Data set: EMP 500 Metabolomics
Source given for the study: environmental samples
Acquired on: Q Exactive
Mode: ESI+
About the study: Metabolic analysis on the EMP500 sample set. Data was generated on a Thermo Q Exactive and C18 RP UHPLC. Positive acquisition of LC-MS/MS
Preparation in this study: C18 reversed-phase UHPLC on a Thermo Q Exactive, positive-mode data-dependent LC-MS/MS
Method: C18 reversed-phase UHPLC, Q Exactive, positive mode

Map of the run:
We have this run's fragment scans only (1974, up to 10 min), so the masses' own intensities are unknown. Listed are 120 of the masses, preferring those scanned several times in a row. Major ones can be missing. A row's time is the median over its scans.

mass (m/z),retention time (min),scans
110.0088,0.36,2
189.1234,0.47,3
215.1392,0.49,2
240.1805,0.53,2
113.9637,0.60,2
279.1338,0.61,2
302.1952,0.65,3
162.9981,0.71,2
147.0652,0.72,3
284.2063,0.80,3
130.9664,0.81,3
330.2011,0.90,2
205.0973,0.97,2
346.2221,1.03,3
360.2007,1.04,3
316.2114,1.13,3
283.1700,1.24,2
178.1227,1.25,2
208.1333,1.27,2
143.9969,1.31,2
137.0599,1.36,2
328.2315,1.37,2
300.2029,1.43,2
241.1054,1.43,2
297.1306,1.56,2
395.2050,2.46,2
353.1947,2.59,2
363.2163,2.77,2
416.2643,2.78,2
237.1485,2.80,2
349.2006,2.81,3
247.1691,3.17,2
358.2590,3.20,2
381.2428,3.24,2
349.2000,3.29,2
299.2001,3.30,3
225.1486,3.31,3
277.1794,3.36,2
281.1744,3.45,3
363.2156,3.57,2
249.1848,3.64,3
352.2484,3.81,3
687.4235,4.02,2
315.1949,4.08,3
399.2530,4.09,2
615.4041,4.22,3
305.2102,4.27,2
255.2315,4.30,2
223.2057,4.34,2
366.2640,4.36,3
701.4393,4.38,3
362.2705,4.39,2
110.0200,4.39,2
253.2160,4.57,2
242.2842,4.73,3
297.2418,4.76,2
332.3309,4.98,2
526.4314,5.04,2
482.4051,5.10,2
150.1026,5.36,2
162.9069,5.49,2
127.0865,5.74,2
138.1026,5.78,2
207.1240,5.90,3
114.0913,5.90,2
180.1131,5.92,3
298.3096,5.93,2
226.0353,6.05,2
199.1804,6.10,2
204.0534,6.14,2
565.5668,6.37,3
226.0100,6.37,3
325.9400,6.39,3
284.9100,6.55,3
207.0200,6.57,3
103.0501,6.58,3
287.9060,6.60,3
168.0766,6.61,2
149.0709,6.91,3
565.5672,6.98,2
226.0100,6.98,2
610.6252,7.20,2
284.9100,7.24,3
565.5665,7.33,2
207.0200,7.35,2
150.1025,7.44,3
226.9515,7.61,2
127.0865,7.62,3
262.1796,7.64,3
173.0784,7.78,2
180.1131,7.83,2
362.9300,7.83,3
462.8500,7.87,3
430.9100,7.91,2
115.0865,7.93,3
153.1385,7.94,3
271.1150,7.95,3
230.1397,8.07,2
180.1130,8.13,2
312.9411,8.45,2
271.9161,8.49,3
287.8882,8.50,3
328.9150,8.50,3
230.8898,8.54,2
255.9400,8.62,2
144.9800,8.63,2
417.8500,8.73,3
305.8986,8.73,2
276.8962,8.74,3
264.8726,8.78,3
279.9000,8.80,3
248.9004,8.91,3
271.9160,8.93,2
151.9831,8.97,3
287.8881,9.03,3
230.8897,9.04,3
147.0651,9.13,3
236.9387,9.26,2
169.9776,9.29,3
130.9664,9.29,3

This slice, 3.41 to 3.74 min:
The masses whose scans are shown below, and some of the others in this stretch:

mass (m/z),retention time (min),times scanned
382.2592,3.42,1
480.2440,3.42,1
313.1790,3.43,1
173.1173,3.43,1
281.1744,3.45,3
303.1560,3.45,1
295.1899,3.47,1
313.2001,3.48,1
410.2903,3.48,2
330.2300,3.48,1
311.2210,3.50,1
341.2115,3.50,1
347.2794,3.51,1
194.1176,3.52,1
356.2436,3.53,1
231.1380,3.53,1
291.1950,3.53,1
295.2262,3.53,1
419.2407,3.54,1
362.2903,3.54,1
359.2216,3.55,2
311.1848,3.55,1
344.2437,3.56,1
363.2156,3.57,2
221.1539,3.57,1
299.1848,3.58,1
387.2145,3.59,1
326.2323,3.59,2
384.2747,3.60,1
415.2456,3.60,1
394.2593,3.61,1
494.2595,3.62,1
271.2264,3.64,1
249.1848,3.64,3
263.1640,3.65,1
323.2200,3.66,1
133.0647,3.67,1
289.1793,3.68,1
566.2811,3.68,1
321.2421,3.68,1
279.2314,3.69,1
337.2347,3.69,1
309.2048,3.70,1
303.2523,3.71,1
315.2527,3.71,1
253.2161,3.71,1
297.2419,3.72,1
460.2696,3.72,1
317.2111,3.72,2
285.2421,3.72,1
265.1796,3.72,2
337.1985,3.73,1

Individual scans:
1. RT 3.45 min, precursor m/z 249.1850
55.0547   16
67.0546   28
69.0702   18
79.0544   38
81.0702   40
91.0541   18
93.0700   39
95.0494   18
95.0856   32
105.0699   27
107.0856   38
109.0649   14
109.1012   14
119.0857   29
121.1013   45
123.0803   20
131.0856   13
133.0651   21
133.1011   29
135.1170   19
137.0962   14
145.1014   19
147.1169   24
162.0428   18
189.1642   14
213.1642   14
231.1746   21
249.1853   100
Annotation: The ion is C16H25O2+. Confidence 1.00.
Peak formulas, by exact mass:
249.1853 C16H25O2+ (precursor)
231.1746 C16H23O+ (loss of H2O)
213.1642 C16H21+ (loss of 2 H2O)
189.1642 C14H21+ (loss of C2H4O2)
147.1169 C11H15+ (loss of C5H10O2)
145.1014 C11H13+ (loss of C5H12O2)
137.0962 C9H13O+ (loss of C7H12O)
135.1170 C10H15+ (loss of C6H10O2)
133.1011 C10H13+ (loss of C6H12O2)
133.0651 C9H9O+ (loss of C7H16O)
131.0856 C10H11+ (loss of C6H14O2)
123.0803 C8H11O+ (loss of C8H14O)
121.1013 C9H13+ (loss of C7H12O2)
119.0857 C9H11+ (loss of C7H14O2)
109.1012 C8H13+ (loss of C8H12O2)
109.0649 C7H9O+ (loss of C9H16O)
107.0856 C8H11+ (loss of C8H14O2)
105.0699 C8H9+ (loss of C8H16O2)
95.0856 C7H11+ (loss of C9H14O2)
95.0494 C6H7O+ (loss of C10H18O)
93.0700 C7H9+ (loss of C9H16O2)
91.0541 C7H7+ (loss of C9H18O2)
81.0702 C6H9+ (loss of C10H16O2)
79.0544 C6H7+ (loss of C10H18O2)
69.0702 C5H9+ (loss of C11H16O2)
67.0546 C5H7+ (loss of C11H18O2)
55.0547 C4H7+ (loss of C12H18O2)

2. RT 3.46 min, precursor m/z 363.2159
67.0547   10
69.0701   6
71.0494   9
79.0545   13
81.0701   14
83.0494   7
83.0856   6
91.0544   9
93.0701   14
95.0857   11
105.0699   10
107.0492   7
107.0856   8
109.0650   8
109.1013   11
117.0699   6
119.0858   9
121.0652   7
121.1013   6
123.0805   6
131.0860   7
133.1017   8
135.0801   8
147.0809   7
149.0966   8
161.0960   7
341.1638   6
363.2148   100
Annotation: The ion is C21H31O5+. Confidence 1.00.
Peak formulas, by exact mass:
363.2148 C21H31O5+ (precursor)
161.0960 C11H13O+
149.0966 C10H13O+
147.0809 C10H11O+
135.0801 C9H11O+
133.1017 C10H13+
131.0860 C10H11+
123.0805 C8H11O+
121.1013 C9H13+
121.0652 C8H9O+
119.0858 C9H11+
117.0699 C9H9+
109.1013 C8H13+
109.0650 C7H9O+
107.0856 C8H11+
107.0492 C7H7O+
105.0699 C8H9+
95.0857 C7H11+
93.0701 C7H9+
91.0544 C7H7+
83.0856 C6H11+
83.0494 C5H7O+
81.0701 C6H9+
79.0545 C6H7+
71.0494 C4H7O+
69.0701 C5H9+
67.0547 C5H7+

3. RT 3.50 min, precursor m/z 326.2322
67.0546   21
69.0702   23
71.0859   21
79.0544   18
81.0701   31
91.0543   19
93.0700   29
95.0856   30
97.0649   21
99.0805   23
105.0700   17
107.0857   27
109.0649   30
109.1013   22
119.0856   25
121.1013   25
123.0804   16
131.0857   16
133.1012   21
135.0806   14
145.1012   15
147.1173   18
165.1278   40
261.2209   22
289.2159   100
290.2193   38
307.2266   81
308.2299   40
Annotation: Likely formula C18H28O4 ([M+NH4]+, ion C18H32NO4+). Confidence 0.84.
Peak formulas, by exact mass:
165.1278 C11H17O+ (loss of C7H15NO3)
147.1173 C11H15+ (loss of C7H17NO4)
145.1012 C11H13+
135.0806 C9H11O+ (loss of C9H21NO3)
133.1012 C10H13+ (loss of C8H19NO4)
131.0857 C10H11+
123.0804 C8H11O+
121.1013 C9H13+
119.0856 C9H11+
109.1013 C8H13+
109.0649 C7H9O+
107.0857 C8H11+
105.0700 C8H9+
99.0805 C6H11O+
97.0649 C6H9O+
95.0856 C7H11+
93.0700 C7H9+
91.0543 C7H7+
81.0701 C6H9+
79.0544 C6H7+
71.0859 C5H11+
69.0702 C5H9+
67.0546 C5H7+

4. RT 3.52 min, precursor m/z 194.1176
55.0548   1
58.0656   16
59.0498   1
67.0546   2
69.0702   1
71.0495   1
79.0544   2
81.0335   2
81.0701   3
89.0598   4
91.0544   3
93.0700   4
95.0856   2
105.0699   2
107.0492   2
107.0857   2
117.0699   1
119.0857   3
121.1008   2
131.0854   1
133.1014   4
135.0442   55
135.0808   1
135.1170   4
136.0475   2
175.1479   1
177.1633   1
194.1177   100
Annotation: The ion is C11H16NO2+. Confidence 1.00.
Peak formulas, by exact mass:
194.1177 C11H16NO2+ (precursor)
135.1170 C10H15+ (loss of CHNO2)
135.0442 C8H7O2+ (loss of C3H9N)
133.1014 C10H13+ (loss of CH3NO2)
121.1008 C9H13+ (loss of C2H3NO2)
119.0857 C9H11+ (loss of C2H5NO2)
107.0492 C7H7O+ (loss of C4H9NO)
93.0700 C7H9+ (loss of C4H7NO2)
91.0544 C7H7+ (loss of C4H9NO2)
81.0701 C6H9+ (loss of C5H7NO2)
58.0656 C3H8N+ (loss of C8H8O2)

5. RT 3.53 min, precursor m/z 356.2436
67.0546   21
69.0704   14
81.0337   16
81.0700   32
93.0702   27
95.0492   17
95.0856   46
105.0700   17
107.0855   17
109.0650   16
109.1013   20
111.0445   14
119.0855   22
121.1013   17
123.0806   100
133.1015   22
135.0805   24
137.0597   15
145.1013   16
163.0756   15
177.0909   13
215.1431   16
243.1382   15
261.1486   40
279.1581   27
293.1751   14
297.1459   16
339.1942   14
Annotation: Ion formula probably C19H34NO5+. Confidence 0.59.
Ranked candidates for C19H30O5 [M+NH4]+:
Shiromodiol diacetate, CC(=O)OC1CC(C)=CCCC2(C)OC2C(OC(C)=O)C1C(C)C (0.14)
CC(=O)OC1C=C(C)CCC2OC2(C)CCC(OC(C)=O)C1(C)C (0.04)
other (0.82)
Peak formulas, by exact mass:
293.1751 C17H25O4+
279.1581 C16H23O4+
261.1486 C16H21O3+
243.1382 C16H19O2+
177.0909 C11H13O2+
163.0756 C10H11O2+
145.1013 C11H13+
137.0597 C8H9O2+
135.0805 C9H11O+
133.1015 C10H13+
123.0806 C8H11O+
121.1013 C9H13+
119.0855 C9H11+
111.0445 C6H7O2+
109.1013 C8H13+
109.0650 C7H9O+
107.0855 C8H11+
105.0700 C8H9+
95.0856 C7H11+
95.0492 C6H7O+
93.0702 C7H9+
81.0700 C6H9+
81.0337 C5H5O+
69.0704 C5H9+
67.0546 C5H7+

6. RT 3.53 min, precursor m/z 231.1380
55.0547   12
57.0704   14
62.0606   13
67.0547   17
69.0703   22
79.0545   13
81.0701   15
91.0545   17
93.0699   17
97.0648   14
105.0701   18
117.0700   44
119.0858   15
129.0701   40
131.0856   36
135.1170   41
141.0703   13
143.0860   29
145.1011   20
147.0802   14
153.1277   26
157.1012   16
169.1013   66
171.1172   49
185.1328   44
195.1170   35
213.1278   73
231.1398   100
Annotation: Neutral losses: H2O to 213.1278, 2 H2O to 195.1170, CH2O2 to 185.1328, C2H4O2 to 171.1172. By mass alone: 171.1172 C13H15+, 169.1013 C13H13+, 157.1012 C12H13+, 145.1011 C11H13+, 143.0860 C11H11+, 141.0703 C11H9+, 135.1170 C10H15+, 131.0856 C10H11+, 129.0701 C10H9+, 119.0858 C9H11+, 117.0700 C9H9+, 105.0701 C8H9+, 93.0699 C7H9+, 91.0545 C7H7+, 81.0701 C6H9+, 79.0545 C6H7+, 69.0703 C5H9+, 67.0547 C5H7+, 57.0704 C4H9+, 55.0547 C4H7+. Often a marker: 91.0545 (benzyl or tropylium); isomers are possible.

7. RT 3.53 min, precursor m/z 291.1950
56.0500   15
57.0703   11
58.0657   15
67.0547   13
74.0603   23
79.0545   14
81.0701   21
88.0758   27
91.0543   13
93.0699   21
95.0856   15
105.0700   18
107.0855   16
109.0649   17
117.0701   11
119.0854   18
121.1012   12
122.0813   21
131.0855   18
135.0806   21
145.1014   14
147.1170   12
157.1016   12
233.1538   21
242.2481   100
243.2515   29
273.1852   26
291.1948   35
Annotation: Ion formula probably C18H27O3+. May be an in-source fragment. Confidence 0.78.
Peak formulas, by exact mass:
291.1948 C18H27O3+ (precursor)
273.1852 C18H25O2+ (loss of H2O)
233.1538 C15H21O2+ (loss of C3H6O)
157.1016 C12H13+ (loss of C6H14O3)
147.1170 C11H15+ (loss of C7H12O3)
145.1014 C11H13+ (loss of C7H14O3)
135.0806 C9H11O+ (loss of C9H16O2)
131.0855 C10H11+ (loss of C8H16O3)
121.1012 C9H13+ (loss of C9H14O3)
119.0854 C9H11+ (loss of C9H16O3)
117.0701 C9H9+ (loss of C9H18O3)
109.0649 C7H9O+ (loss of C11H18O2)
107.0855 C8H11+ (loss of C10H16O3)
105.0700 C8H9+ (loss of C10H18O3)
95.0856 C7H11+ (loss of C11H16O3)
93.0699 C7H9+ (loss of C11H18O3)
91.0543 C7H7+
81.0701 C6H9+
79.0545 C6H7+
67.0547 C5H7+
57.0703 C4H9+

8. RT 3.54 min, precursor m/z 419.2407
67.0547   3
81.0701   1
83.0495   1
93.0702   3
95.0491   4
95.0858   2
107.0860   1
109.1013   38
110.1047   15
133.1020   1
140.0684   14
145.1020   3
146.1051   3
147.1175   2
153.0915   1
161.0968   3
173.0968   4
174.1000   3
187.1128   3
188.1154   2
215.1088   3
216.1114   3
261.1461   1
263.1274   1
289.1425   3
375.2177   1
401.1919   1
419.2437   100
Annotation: Likely formula C22H36O6 ([M+Na]+, ion C22H36NaO6+). A better scan would help confirm this. Confidence 0.87.
Peak formulas, by exact mass:
419.2437 C22H36NaO6+ (precursor)
289.1425 C15H22NaO4+ (loss of C7H14O2)
187.1128 C13H15O+
173.0968 C12H13O+
161.0968 C11H13O+
147.1175 C11H15+
145.1020 C11H13+
109.1013 C8H13+
95.0858 C7H11+
95.0491 C6H7O+
93.0702 C7H9+
67.0547 C5H7+

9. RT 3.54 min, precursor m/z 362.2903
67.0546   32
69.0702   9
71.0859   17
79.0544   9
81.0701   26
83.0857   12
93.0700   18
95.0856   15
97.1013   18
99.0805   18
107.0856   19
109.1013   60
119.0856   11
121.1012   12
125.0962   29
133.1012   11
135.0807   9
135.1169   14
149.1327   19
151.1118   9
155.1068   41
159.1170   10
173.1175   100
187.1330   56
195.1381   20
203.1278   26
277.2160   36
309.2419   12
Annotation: Likely formula C19H36O5 ([M+NH4]+, ion C19H40NO5+). Confidence 0.99. Class: Fatty Acyls.
Peak formulas, by exact mass:
309.2419 C19H33O3+ (loss of 2 H2O + NH3)
277.2160 C18H29O2+
203.1278 C10H19O4+ (loss of C9H21NO)
195.1381 C12H19O2+
187.1330 C10H19O3+ (loss of C9H21NO2)
173.1175 C9H17O3+ (loss of C10H23NO2)
159.1170 C12H15+
155.1068 C9H15O2+
151.1118 C10H15O+
149.1327 C11H17+
135.1169 C10H15+
135.0807 C9H11O+
133.1012 C10H13+
125.0962 C8H13O+
121.1012 C9H13+
119.0856 C9H11+
109.1013 C8H13+
107.0856 C8H11+
99.0805 C6H11O+
97.1013 C7H13+
95.0856 C7H11+
93.0700 C7H9+
83.0857 C6H11+
81.0701 C6H9+
79.0544 C6H7+
71.0859 C5H11+
69.0702 C5H9+
67.0546 C5H7+

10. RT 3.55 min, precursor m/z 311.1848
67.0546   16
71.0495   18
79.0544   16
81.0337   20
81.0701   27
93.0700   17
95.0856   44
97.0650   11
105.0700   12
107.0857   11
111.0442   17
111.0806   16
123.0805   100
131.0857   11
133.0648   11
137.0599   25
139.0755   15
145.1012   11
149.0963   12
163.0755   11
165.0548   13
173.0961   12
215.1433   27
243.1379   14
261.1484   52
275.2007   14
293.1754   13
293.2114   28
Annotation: Likely formula C17H26O5 ([M+H]+, ion C17H27O5+). Confidence 0.84.
Peak formulas, by exact mass:
293.1754 C17H25O4+ (loss of H2O)
261.1484 C16H21O3+
243.1379 C16H19O2+
215.1433 C15H19O+
165.0548 C9H9O3+ (loss of C8H18O2)
163.0755 C10H11O2+ (loss of C7H16O3)
149.0963 C10H13O+ (loss of C7H14O4)
145.1012 C11H13+ (loss of C6H14O5)
139.0755 C8H11O2+ (loss of C9H16O3)
137.0599 C8H9O2+ (loss of C9H18O3)
133.0648 C9H9O+ (loss of C8H18O4)
131.0857 C10H11+ (loss of C7H16O5)
123.0805 C8H11O+ (loss of C9H16O4)
111.0806 C7H11O+
111.0442 C6H7O2+
107.0857 C8H11+
105.0700 C8H9+
97.0650 C6H9O+
95.0856 C7H11+
93.0700 C7H9+
81.0701 C6H9+
81.0337 C5H5O+
79.0544 C6H7+
71.0495 C4H7O+
67.0546 C5H7+

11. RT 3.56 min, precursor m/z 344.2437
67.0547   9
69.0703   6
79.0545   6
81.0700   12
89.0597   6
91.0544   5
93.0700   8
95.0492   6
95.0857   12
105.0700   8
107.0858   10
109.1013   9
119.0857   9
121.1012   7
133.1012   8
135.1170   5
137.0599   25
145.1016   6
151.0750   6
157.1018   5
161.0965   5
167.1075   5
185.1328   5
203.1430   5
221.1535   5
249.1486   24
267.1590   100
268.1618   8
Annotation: Likely formula C18H30O5 ([M+NH4]+, ion C18H34NO5+). A better scan would help confirm this. Confidence 0.87.
Peak formulas, by exact mass:
267.1590 C15H23O4+
249.1486 C15H21O3+
185.1328 C14H17+
167.1075 C10H15O2+ (loss of C8H19NO3)
161.0965 C11H13O+
157.1018 C12H13+
151.0750 C9H11O2+
145.1016 C11H13+
137.0599 C8H9O2+
135.1170 C10H15+
133.1012 C10H13+
121.1012 C9H13+
119.0857 C9H11+
109.1013 C8H13+
107.0858 C8H11+
105.0700 C8H9+
95.0857 C7H11+
95.0492 C6H7O+
93.0700 C7H9+
91.0544 C7H7+
81.0700 C6H9+
79.0545 C6H7+
69.0703 C5H9+
67.0547 C5H7+

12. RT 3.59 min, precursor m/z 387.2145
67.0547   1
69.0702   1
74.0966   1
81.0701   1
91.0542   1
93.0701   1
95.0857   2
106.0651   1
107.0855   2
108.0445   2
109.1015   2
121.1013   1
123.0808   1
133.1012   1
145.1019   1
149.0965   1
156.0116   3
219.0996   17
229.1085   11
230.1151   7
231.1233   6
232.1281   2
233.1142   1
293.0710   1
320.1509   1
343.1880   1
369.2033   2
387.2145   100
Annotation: Ion formula probably C21H32NaO5+. A better scan would help confirm this. Confidence 0.86.
Peak formulas, by exact mass:
387.2145 C21H32NaO5+ (precursor)
369.2033 C21H30NaO4+ (loss of H2O)
343.1880 C19H28NaO4+ (loss of C2H4O)
233.1142 C12H18NaO3+ (loss of C9H14O2)
231.1233 C11H19O5+ (loss of C10H13Na)
229.1085 C11H17O5+ (loss of C10H15Na)
219.0996 C11H16NaO3+ (loss of C10H16O2)
149.0965 C10H13O+
145.1019 C11H13+
133.1012 C10H13+
123.0808 C8H11O+
121.1013 C9H13+
109.1015 C8H13+
107.0855 C8H11+
95.0857 C7H11+
93.0701 C7H9+
81.0701 C6H9+
67.0547 C5H7+

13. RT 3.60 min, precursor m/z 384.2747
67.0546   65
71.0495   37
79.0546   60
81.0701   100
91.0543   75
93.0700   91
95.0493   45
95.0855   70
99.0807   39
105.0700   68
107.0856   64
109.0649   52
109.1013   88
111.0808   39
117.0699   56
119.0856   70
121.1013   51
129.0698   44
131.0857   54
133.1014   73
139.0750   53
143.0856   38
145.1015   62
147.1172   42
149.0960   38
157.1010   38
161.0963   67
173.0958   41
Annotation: Likely formula C21H34O5 ([M+NH4]+, ion C21H38NO5+). Confidence 0.97.
Peak formulas, by exact mass:
173.0958 C12H13O+
161.0963 C11H13O+
157.1010 C12H13+
149.0960 C10H13O+
147.1172 C11H15+
145.1015 C11H13+
143.0856 C11H11+
139.0750 C8H11O2+
133.1014 C10H13+
131.0857 C10H11+
129.0698 C10H9+
121.1013 C9H13+
119.0856 C9H11+
117.0699 C9H9+
111.0808 C7H11O+
109.1013 C8H13+
109.0649 C7H9O+
107.0856 C8H11+
105.0700 C8H9+
99.0807 C6H11O+
95.0855 C7H11+
95.0493 C6H7O+
93.0700 C7H9+
91.0543 C7H7+
81.0701 C6H9+
79.0546 C6H7+
71.0495 C4H7O+
67.0546 C5H7+

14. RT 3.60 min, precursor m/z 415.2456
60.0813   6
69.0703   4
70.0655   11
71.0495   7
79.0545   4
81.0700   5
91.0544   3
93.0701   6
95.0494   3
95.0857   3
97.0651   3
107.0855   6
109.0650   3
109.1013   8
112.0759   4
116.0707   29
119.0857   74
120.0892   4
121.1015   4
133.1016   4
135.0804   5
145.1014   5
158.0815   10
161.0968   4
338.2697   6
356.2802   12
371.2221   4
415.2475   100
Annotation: By mass alone: 158.0815 C7H12NO3+, 145.1014 C11H13+, 133.1016 C10H13+, 119.0857 C9H11+, 116.0707 C5H10NO2+, 109.1013 C8H13+, 107.0855 C8H11+, 93.0701 C7H9+, 81.0700 C6H9+, 79.0545 C6H7+, 71.0495 C4H7O+, 70.0655 C4H8N+, 60.0813 C3H10N+.

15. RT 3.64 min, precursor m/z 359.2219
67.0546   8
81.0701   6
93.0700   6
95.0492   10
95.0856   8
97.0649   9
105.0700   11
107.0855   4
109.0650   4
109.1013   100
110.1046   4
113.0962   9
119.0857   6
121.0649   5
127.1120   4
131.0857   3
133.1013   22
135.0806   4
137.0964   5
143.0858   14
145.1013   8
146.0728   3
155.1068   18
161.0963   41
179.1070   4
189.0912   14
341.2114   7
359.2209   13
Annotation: The ion is C22H31O4+. Confidence 1.00.
Peak formulas, by exact mass:
359.2209 C22H31O4+ (precursor)
341.2114 C22H29O3+ (loss of H2O)
189.0912 C12H13O2+ (loss of C10H18O2)
161.0963 C11H13O+ (loss of C11H18O3)
155.1068 C9H15O2+
145.1013 C11H13+
143.0858 C11H11+
137.0964 C9H13O+
133.1013 C10H13+
121.0649 C8H9O+
119.0857 C9H11+
113.0962 C7H13O+
109.1013 C8H13+
107.0855 C8H11+
105.0700 C8H9+
97.0649 C6H9O+
95.0856 C7H11+
95.0492 C6H7O+
93.0700 C7H9+
81.0701 C6H9+
67.0546 C5H7+

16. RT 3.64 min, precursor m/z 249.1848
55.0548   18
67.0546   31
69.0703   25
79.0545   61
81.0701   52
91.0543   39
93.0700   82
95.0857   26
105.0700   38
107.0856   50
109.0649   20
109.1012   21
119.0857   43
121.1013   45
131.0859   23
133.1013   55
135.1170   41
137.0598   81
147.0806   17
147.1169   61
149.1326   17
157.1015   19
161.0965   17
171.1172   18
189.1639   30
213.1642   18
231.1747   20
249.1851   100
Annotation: The ion is C16H25O2+. Confidence 1.00.
Peak formulas, by exact mass:
249.1851 C16H25O2+ (precursor)
231.1747 C16H23O+ (loss of H2O)
213.1642 C16H21+ (loss of 2 H2O)
189.1639 C14H21+ (loss of C2H4O2)
171.1172 C13H15+
161.0965 C11H13O+ (loss of C5H12O)
149.1326 C11H17+ (loss of C5H8O2)
147.1169 C11H15+ (loss of C5H10O2)
147.0806 C10H11O+ (loss of C6H14O)
137.0598 C8H9O2+ (loss of C8H16)
135.1170 C10H15+ (loss of C6H10O2)
133.1013 C10H13+ (loss of C6H12O2)
131.0859 C10H11+ (loss of C6H14O2)
121.1013 C9H13+ (loss of C7H12O2)
119.0857 C9H11+ (loss of C7H14O2)
109.1012 C8H13+ (loss of C8H12O2)
109.0649 C7H9O+ (loss of C9H16O)
107.0856 C8H11+ (loss of C8H14O2)
105.0700 C8H9+ (loss of C8H16O2)
95.0857 C7H11+ (loss of C9H14O2)
93.0700 C7H9+ (loss of C9H16O2)
91.0543 C7H7+ (loss of C9H18O2)
81.0701 C6H9+ (loss of C10H16O2)
79.0545 C6H7+ (loss of C10H18O2)
69.0703 C5H9+ (loss of C11H16O2)
67.0546 C5H7+ (loss of C11H18O2)
55.0548 C4H7+ (loss of C12H18O2)

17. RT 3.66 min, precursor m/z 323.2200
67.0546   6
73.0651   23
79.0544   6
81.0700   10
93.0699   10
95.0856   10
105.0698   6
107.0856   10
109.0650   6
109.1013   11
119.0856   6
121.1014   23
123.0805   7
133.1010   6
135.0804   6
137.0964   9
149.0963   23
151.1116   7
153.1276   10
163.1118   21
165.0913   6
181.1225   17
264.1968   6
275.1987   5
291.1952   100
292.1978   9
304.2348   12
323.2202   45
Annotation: A weak lead: FA 18:4;O2 methyl ester, C19H30O4, [M+H]+. Confidence 0.53.
Peak formulas, by exact mass:
323.2202 C19H31O4+ (precursor)
291.1952 C18H27O3+ (loss of CH4O)
181.1225 C11H17O2+ (loss of C8H14O2)
165.0913 C10H13O2+ (loss of C9H18O2)
163.1118 C11H15O+ (loss of C8H16O3)
153.1276 C10H17O+ (loss of C9H14O3)
151.1116 C10H15O+ (loss of C9H16O3)
149.0963 C10H13O+ (loss of C9H18O3)
137.0964 C9H13O+ (loss of C10H18O3)
135.0804 C9H11O+ (loss of C10H20O3)
133.1010 C10H13+ (loss of C9H18O4)
123.0805 C8H11O+
121.1014 C9H13+
119.0856 C9H11+
109.1013 C8H13+
109.0650 C7H9O+
107.0856 C8H11+
105.0698 C8H9+
95.0856 C7H11+
93.0699 C7H9+
81.0700 C6H9+
79.0544 C6H7+
73.0651 C4H9O+
67.0546 C5H7+

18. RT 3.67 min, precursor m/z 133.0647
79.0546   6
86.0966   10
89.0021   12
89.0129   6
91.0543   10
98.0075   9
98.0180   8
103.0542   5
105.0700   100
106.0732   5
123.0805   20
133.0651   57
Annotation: Likely formula C9H10O2 ([M+H-H2O]+, ion C9H9O+). A better scan would help confirm this. Confidence 0.80.
Ranked candidates for C9H10O2 [M+H-H2O]+:
2,4-dimethylbenzoic acid, Cc1ccc(C(=O)O)c(C)c1 (0.06)
3,4-Dimethylbenzoic acid, Cc1ccc(C(=O)O)cc1C (0.06)
3,5-dimethylbenzoic acid, Cc1cc(C)cc(C(=O)O)c1 (0.05)
other (0.83)
Peak formulas, by exact mass:
133.0651 C9H9O+ (precursor)
105.0700 C8H9+ (loss of CO)
103.0542 C8H7+ (loss of CH2O)
91.0543 C7H7+ (loss of C2H2O)
79.0546 C6H7+ (loss of C3H2O)

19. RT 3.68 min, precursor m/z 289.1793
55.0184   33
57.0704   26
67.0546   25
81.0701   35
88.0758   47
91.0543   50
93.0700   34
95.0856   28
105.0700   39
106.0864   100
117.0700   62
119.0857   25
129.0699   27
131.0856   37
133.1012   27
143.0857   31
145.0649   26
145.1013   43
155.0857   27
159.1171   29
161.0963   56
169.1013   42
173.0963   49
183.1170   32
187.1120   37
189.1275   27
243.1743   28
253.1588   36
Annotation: The ion is C18H25O3+. Confidence 1.00.
Ranked candidates for C18H26O4 [M+H-H2O]+:
CCC(O)C=CC1C(=O)C=CC1CC=CCCCCC(=O)O (0.15)
CCC=CCC1=C(C=CC(O)CCCCC(=O)O)CCC1=O (0.05)
other (0.80)
Peak formulas, by exact mass:
253.1588 C18H21O+ (loss of 2 H2O)
243.1743 C17H23O+ (loss of CH2O2)
189.1275 C13H17O+ (loss of C5H8O2)
187.1120 C13H15O+ (loss of C5H10O2)
183.1170 C14H15+ (loss of C4H10O3)
173.0963 C12H13O+ (loss of C6H12O2)
169.1013 C13H13+ (loss of C5H12O3)
161.0963 C11H13O+ (loss of C7H12O2)
159.1171 C12H15+ (loss of C6H10O3)
155.0857 C12H11+ (loss of C6H14O3)
145.1013 C11H13+ (loss of C7H12O3)
145.0649 C10H9O+ (loss of C8H16O2)
143.0857 C11H11+ (loss of C7H14O3)
133.1012 C10H13+ (loss of C8H12O3)
131.0856 C10H11+ (loss of C8H14O3)
129.0699 C10H9+ (loss of C8H16O3)
119.0857 C9H11+ (loss of C9H14O3)
117.0700 C9H9+ (loss of C9H16O3)
105.0700 C8H9+ (loss of C10H16O3)
95.0856 C7H11+ (loss of C11H14O3)
93.0700 C7H9+ (loss of C11H16O3)
91.0543 C7H7+ (loss of C11H18O3)
81.0701 C6H9+
67.0546 C5H7+
57.0704 C4H9+
55.0184 C3H3O+

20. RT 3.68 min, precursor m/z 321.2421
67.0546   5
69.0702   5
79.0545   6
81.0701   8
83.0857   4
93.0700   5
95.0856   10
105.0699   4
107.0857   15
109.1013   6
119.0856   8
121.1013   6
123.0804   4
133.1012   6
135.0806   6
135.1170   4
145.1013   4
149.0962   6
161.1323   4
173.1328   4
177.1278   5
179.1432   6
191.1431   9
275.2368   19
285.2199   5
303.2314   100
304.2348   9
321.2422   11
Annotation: [M+H]+ of C20H32O3; a weak lead is 12,15-Epoxy-13,14-dimethyloctadeca-12,14,16-trienoic acid, CC=Cc1oc(CCCCCCCCCCC(=O)O)c(C)c1C or something close to it. Confidence 0.56.
Peak formulas, by exact mass:
321.2422 C20H33O3+ (precursor)
303.2314 C20H31O2+ (loss of H2O)
285.2199 C20H29O+ (loss of 2 H2O)
275.2368 C19H31O+ (loss of CH2O2)
191.1431 C13H19O+ (loss of C7H14O2)
179.1432 C12H19O+ (loss of C8H14O2)
177.1278 C12H17O+ (loss of C8H16O2)
149.0962 C10H13O+ (loss of C10H20O2)
135.1170 C10H15+ (loss of C10H18O3)
135.0806 C9H11O+ (loss of C11H22O2)
133.1012 C10H13+ (loss of C10H20O3)
121.1013 C9H13+
119.0856 C9H11+
109.1013 C8H13+
107.0857 C8H11+
95.0856 C7H11+
93.0700 C7H9+
81.0701 C6H9+
79.0545 C6H7+
69.0702 C5H9+
67.0546 C5H7+

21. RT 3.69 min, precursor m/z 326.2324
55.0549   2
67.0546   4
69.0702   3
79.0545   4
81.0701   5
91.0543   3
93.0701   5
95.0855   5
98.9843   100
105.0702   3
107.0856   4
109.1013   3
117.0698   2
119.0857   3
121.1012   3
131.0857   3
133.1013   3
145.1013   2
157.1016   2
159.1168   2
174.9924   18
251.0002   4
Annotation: Ion formula probably C18H32NO4+. A better scan would help confirm this. Some main peaks are unassigned, so the spectrum may be mixed.

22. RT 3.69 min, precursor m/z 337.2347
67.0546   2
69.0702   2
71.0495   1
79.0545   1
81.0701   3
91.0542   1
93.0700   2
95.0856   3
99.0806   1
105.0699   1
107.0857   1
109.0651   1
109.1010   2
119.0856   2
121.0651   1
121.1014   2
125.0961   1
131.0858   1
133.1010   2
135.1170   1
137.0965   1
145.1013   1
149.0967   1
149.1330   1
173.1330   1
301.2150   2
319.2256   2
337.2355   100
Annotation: Ion formula probably C20H33O4+. A better scan would help confirm this. Confidence 0.72.
Peak formulas, by exact mass:
337.2355 C20H33O4+ (precursor)
319.2256 C20H31O3+ (loss of H2O)
301.2150 C20H29O2+ (loss of 2 H2O)
173.1330 C13H17+ (loss of C7H16O4)
149.1330 C11H17+ (loss of C9H16O4)
149.0967 C10H13O+ (loss of C10H20O3)
145.1013 C11H13+ (loss of C9H20O4)
137.0965 C9H13O+
135.1170 C10H15+
133.1010 C10H13+
131.0858 C10H11+
125.0961 C8H13O+
121.1014 C9H13+
121.0651 C8H9O+
119.0856 C9H11+
109.1010 C8H13+
109.0651 C7H9O+
107.0857 C8H11+
105.0699 C8H9+
99.0806 C6H11O+
95.0856 C7H11+
93.0700 C7H9+
91.0542 C7H7+
81.0701 C6H9+
79.0545 C6H7+
71.0495 C4H7O+
69.0702 C5H9+
67.0546 C5H7+

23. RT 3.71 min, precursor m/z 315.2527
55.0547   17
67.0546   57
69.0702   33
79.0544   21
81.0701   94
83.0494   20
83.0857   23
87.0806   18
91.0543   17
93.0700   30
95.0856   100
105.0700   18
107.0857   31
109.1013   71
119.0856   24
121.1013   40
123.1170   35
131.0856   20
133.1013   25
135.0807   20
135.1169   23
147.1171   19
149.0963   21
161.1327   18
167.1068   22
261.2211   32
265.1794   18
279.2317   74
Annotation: A weak lead: FA 18:1;O2, C18H34O4, [M+H]+. Confidence 0.53.
Peak formulas, by exact mass:
279.2317 C18H31O2+ (loss of 2 H2O)
261.2211 C18H29O+ (loss of 3 H2O)
167.1068 C10H15O2+
161.1327 C12H17+
149.0963 C10H13O+
147.1171 C11H15+
135.1169 C10H15+
135.0807 C9H11O+
133.1013 C10H13+
131.0856 C10H11+
123.1170 C9H15+ (loss of C9H20O4)
121.1013 C9H13+
119.0856 C9H11+
109.1013 C8H13+
107.0857 C8H11+
105.0700 C8H9+
95.0856 C7H11+
93.0700 C7H9+
91.0543 C7H7+
87.0806 C5H11O+
83.0857 C6H11+
83.0494 C5H7O+
81.0701 C6H9+
79.0544 C6H7+
69.0702 C5H9+
67.0546 C5H7+
55.0547 C4H7+

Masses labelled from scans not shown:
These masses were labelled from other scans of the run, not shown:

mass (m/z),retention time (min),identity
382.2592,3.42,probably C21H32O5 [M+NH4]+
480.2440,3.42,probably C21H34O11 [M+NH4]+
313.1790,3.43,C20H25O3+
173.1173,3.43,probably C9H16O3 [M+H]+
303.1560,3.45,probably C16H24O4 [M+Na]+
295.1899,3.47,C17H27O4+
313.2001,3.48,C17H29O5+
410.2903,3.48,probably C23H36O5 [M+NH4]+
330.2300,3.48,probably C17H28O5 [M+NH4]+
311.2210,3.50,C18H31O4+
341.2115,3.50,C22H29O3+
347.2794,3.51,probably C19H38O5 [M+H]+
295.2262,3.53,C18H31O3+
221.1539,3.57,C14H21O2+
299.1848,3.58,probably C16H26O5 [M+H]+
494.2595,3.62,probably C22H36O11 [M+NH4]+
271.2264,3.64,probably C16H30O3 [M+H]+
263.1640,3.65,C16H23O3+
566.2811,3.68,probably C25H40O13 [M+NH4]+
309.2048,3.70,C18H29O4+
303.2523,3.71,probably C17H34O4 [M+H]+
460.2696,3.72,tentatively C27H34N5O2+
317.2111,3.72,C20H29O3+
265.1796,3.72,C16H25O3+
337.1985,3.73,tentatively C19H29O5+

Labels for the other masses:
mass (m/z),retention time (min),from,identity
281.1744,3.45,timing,probably [M+H]+ of the molecule that gives 303.1560 (C16H24O4)
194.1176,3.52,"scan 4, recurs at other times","C11H16NO2+ (perhaps background, or a peak's tail)"
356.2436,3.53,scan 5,tentatively C19H34NO5+
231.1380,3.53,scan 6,no label
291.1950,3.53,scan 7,tentatively C18H27O3+
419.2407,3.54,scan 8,probably C22H36O6 [M+Na]+
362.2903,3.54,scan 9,probably C19H36O5 [M+NH4]+
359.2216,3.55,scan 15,C22H31O4+
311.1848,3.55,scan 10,probably C17H26O5 [M+H]+
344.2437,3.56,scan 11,probably C18H30O5 [M+NH4]+
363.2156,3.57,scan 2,C21H31O5+
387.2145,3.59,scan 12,tentatively C21H32NaO5+
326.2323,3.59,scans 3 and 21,probably C18H28O4 [M+NH4]+
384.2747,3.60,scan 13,probably C21H34O5 [M+NH4]+
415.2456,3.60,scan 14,no label
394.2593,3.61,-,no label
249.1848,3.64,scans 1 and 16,C16H25O2+
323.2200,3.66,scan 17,"tentatively FA 18:4;O2 methyl ester, C19H30O4 [M+H]+"
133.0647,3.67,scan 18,probably C9H10O2 [M+H-H2O]+
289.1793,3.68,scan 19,C18H25O3+
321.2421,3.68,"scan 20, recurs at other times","tentatively 12,15-Epoxy-13,14-dimethyloctadeca-12,14,16-trienoic acid or an isomer, C20H32O3 [M+H]+ (perhaps background, or a peak's tail)"
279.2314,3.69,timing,probably [M+H-2H2O]+ of the molecule that gives 315.2527 (tentatively FA 18:1;O2)
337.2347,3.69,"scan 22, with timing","tentatively C20H33O4+, though it may just be [M+Na]+ of the molecule that gives 315.2527 (tentatively FA 18:1;O2)"
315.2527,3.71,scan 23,"tentatively FA 18:1;O2, C18H34O4 [M+H]+"
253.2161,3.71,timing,probably [M+H-H2O]+ of the molecule that gives 271.2264 (C16H30O3)
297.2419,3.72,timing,probably [M+H-H2O]+ of the molecule that gives 315.2527 (tentatively FA 18:1;O2)
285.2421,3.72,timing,probably [M+H-H2O]+ of the molecule that gives 303.2523 (C17H34O4)

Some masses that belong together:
- At 3.45 min, 2 masses probably come from one molecule, C16H24O4: 303.1560 [M+Na]+ and 281.1744 [M+H]+.
- At 3.64 min, 2 masses probably come from one molecule, C16H30O3: 271.2264 [M+H]+ and 253.2161 [M+H-H2O]+.
- At 3.71 min, 2 masses probably come from one molecule, C17H34O4: 303.2523 [M+H]+ and 285.2421 [M+H-H2O]+.
- At 3.71 min, 3 masses probably come from one molecule, tentatively FA 18:1;O2 (C18H34O4): 315.2527 [M+H]+, 297.2419 [M+H-H2O]+ and 279.2314 [M+H-2H2O]+.